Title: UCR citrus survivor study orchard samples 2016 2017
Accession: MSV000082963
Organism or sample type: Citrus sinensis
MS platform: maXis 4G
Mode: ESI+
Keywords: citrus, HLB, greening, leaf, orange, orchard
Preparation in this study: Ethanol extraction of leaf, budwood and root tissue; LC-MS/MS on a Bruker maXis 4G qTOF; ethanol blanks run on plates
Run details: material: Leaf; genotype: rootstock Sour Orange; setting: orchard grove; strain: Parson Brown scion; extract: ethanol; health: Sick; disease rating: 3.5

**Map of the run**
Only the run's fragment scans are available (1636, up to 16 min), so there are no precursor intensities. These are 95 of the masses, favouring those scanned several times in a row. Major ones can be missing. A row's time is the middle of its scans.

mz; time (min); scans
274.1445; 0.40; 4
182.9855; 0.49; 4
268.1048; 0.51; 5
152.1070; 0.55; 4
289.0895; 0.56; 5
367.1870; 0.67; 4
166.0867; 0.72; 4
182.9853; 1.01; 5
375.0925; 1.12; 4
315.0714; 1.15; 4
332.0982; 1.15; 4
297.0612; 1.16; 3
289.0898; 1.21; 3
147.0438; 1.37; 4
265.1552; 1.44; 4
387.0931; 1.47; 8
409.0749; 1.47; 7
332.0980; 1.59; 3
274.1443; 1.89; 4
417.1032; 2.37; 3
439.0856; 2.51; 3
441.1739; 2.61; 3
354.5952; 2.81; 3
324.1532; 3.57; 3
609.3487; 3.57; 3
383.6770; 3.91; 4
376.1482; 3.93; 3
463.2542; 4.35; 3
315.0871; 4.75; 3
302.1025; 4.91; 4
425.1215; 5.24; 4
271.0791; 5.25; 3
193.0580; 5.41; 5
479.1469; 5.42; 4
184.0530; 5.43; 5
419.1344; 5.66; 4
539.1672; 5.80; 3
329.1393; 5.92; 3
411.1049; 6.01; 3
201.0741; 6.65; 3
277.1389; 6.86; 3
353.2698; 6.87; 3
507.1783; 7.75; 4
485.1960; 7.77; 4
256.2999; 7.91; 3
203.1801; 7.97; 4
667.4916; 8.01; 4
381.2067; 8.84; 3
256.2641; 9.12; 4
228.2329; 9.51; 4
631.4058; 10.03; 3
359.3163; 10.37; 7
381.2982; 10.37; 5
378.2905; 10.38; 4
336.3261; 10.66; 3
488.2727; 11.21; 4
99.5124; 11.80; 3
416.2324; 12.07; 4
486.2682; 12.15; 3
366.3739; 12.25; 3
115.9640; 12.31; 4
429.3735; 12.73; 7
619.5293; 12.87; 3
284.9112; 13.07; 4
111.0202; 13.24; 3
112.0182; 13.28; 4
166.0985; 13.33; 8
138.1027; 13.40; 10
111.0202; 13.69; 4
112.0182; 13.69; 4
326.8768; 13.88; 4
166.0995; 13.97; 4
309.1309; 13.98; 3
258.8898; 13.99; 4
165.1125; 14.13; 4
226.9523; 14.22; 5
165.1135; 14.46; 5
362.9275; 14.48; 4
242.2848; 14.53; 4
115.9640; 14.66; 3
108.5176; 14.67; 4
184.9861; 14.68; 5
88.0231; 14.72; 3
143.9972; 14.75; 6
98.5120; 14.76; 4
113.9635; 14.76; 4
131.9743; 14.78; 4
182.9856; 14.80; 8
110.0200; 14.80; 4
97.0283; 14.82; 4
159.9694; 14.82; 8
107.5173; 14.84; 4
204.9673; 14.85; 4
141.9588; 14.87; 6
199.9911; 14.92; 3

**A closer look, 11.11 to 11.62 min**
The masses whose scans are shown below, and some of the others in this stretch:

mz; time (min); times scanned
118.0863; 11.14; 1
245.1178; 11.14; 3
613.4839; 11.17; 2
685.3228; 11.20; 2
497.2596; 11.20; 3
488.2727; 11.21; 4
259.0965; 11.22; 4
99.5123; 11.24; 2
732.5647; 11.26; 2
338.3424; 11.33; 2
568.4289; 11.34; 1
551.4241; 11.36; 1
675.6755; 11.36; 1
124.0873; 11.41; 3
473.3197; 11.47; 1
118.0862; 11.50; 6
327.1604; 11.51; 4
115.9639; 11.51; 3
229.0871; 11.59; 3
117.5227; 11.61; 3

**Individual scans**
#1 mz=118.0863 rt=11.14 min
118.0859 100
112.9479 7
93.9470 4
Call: Composition C5H12NO2+; not identified further. A better scan would help confirm this.

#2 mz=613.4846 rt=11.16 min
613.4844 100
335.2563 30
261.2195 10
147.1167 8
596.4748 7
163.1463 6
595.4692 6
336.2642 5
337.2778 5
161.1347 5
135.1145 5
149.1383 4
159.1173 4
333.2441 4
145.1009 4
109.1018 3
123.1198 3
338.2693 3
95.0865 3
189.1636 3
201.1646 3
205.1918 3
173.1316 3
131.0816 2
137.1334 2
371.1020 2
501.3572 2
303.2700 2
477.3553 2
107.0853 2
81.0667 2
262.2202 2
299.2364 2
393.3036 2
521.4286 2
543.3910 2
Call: Likely formula C39H64O5 ([M+H]+, ion C39H65O5+). (p = 0.91). Likely class: Glycerolipids.
Peaks: 95.0865 C7H11+ | 107.0853 C8H11+ | 109.1018 C8H13+ | 137.1334 C10H17+ | 145.1009 C11H13+ | 147.1167 C11H15+ | 159.1173 C12H15+ | 173.1316 C13H17+ | 189.1636 C14H21+ | 201.1646 C15H21+ | 261.2195 C18H29O+ | 299.2364 C21H31O+ | 303.2700 C21H35O+ | 333.2441 C21H33O3+ | 335.2563 C21H35O3+ | 477.3553 C29H49O5+ loss of C10H16 | 501.3572 C31H49O5+ loss of C8H16 | 595.4692 C39H63O4+ loss of H2O | 613.4844 precursor

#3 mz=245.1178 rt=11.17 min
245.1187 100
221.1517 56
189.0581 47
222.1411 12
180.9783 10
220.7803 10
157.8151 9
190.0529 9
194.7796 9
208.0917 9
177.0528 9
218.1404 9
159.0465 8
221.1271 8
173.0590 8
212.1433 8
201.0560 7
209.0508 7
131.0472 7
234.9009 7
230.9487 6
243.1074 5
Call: Likely formula C15H16O3 ([M+H]+, ion C15H17O3+). Some main peaks are unassigned, so the spectrum may be mixed.

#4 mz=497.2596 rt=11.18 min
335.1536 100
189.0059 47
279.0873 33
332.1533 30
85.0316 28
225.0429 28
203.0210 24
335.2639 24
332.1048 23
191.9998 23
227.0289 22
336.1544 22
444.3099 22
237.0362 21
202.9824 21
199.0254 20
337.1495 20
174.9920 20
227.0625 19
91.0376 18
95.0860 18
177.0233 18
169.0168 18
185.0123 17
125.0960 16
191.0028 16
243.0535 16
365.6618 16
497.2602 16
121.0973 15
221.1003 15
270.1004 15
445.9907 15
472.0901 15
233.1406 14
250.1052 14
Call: Low-mass fragments fit 95.0860 C7H11+, 91.0376 C3H7O3+. No formula scored well. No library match.

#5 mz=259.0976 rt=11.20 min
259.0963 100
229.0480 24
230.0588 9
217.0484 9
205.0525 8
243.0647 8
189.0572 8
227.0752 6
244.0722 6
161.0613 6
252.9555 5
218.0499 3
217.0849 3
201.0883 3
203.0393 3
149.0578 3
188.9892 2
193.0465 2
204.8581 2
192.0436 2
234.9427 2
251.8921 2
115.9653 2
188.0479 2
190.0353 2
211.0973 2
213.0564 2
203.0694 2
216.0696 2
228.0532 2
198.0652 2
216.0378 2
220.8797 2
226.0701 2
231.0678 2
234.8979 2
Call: Likely formula C15H14O4 ([M+H]+, ion C15H15O4+). (p = 0.81).
Structure candidates for C15H14O4 [M+H]+, most likely first: Ptaeroxylin, CC1=CCc2c(cc3oc(C)cc(=O)c3c2O)OC1 0.18 | something else 0.82
Peaks: 203.0694 C12H11O3+ loss of C3H4O | 217.0484 C12H9O4+ loss of C3H6 | 217.0849 C13H13O3+ loss of C2H2O | 229.0480 C13H9O4+ loss of C2H6 | 243.0647 C14H11O4+ loss of CH4 | 259.0963 precursor

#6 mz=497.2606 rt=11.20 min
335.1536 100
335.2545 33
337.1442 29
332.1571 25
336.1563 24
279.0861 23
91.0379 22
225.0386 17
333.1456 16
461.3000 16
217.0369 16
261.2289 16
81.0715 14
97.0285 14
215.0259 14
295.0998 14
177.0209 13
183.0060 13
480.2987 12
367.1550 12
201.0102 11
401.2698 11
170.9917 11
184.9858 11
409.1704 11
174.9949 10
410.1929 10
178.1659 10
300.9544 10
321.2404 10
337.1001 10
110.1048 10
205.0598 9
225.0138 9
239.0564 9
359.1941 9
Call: Low-mass fragments fit 91.0379 C3H7O3+. No formula scored well. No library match.

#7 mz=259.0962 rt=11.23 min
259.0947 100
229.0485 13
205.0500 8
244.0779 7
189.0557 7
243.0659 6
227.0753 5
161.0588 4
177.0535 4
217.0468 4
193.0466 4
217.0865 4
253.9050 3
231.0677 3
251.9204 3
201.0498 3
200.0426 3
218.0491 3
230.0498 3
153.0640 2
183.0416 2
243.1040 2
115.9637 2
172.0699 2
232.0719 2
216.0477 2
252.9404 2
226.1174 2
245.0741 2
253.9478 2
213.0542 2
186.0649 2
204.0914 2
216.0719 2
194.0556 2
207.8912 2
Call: Composition C15H15O4+; not identified further.

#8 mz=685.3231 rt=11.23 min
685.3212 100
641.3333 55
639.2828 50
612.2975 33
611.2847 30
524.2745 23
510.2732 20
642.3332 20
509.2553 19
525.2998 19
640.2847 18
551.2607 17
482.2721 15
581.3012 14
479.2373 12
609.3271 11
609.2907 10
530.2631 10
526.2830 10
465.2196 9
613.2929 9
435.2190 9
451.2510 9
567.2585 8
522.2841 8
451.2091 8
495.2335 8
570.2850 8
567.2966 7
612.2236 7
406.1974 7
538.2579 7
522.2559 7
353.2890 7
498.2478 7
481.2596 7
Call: Precursor loses CO2 to 641.3333, C2H6O to 639.2828. No formula scored well. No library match.

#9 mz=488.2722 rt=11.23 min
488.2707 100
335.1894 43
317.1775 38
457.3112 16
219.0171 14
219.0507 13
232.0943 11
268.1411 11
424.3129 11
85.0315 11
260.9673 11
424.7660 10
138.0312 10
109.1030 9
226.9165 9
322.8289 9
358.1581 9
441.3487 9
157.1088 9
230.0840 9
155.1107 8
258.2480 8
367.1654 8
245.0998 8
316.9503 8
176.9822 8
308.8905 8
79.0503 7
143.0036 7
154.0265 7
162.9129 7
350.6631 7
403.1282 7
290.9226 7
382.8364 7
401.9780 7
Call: No formula scored well. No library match.

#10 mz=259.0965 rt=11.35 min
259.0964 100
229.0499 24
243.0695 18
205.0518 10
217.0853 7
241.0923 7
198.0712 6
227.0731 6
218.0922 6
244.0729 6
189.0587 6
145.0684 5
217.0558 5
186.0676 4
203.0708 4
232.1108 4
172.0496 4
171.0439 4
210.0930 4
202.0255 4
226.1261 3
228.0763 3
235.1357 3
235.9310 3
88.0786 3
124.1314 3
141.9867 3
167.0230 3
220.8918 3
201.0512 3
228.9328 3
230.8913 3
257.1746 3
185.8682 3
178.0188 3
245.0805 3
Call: Composition C15H15O4+; not identified further.

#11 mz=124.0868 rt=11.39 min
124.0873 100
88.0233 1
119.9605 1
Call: Best ion formula, uncertain: C6H10N3+. A better scan would help confirm this.

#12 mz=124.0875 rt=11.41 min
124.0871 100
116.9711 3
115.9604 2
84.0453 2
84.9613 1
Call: Composition C6H10N3+; not identified further. A better scan would help confirm this.

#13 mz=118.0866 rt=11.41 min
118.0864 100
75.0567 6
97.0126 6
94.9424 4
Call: Best ion formula, uncertain: C5H12NO2+.

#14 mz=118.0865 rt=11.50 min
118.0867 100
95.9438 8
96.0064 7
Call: Composition C5H12NO2+; not identified further. A better scan would help confirm this.

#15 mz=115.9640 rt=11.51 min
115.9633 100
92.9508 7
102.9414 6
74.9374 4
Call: Likely nickel adduct ion: NiC2H4NO+. (p = 0.58)

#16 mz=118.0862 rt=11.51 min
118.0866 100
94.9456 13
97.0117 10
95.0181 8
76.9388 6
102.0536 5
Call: Composition C5H12NO2+; not identified further.

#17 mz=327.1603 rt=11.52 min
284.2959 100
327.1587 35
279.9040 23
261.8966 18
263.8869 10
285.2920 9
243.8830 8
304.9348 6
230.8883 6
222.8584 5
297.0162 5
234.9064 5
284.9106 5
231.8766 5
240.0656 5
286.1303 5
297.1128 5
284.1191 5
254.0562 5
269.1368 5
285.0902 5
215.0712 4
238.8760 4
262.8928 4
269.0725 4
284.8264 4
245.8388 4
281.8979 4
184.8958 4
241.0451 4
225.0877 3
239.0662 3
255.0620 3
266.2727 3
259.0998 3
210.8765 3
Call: Best ion formula, uncertain: C20H23O4+. A better scan would help confirm this. Some main peaks are unassigned, so the spectrum may be mixed.

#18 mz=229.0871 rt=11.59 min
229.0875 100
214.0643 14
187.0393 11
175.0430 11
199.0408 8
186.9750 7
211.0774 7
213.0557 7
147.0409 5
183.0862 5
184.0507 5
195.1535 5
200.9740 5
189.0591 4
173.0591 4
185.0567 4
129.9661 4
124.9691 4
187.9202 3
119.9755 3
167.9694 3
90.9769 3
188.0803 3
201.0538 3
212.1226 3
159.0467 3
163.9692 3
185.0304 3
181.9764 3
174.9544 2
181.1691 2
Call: Best ion formula, uncertain: C14H13O3+.

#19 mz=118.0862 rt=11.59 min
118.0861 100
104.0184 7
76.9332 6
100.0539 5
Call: Composition C5H12NO2+; not identified further.

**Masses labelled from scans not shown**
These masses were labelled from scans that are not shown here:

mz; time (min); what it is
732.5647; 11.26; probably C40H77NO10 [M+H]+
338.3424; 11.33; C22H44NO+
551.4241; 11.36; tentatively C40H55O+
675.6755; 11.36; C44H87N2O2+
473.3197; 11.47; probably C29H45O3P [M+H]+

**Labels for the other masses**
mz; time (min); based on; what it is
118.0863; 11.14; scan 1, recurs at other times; probably C5H12NO2+ (perhaps background, or a peak's tail)
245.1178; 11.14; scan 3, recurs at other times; probably C15H16O3 [M+H]+ (the spectrum may be mixed) (perhaps background, or a peak's tail)
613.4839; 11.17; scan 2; probably C39H64O5 [M+H]+
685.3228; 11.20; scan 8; not assigned
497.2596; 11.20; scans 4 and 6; not assigned
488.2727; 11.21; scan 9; not assigned
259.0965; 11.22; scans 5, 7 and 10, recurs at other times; probably C15H14O4 [M+H]+ (perhaps background, or a peak's tail)
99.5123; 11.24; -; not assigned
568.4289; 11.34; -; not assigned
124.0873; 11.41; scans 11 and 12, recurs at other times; tentatively C6H10N3+ (perhaps background, or a peak's tail)
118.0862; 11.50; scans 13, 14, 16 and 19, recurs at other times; tentatively C5H12NO2+ (perhaps background, or a peak's tail)
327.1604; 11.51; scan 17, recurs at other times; tentatively C20H23O4+ (the spectrum may be mixed) (perhaps background, or a peak's tail)
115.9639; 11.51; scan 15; probably a nickel adduct ion
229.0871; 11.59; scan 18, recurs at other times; tentatively C14H13O3+ (perhaps background, or a peak's tail)
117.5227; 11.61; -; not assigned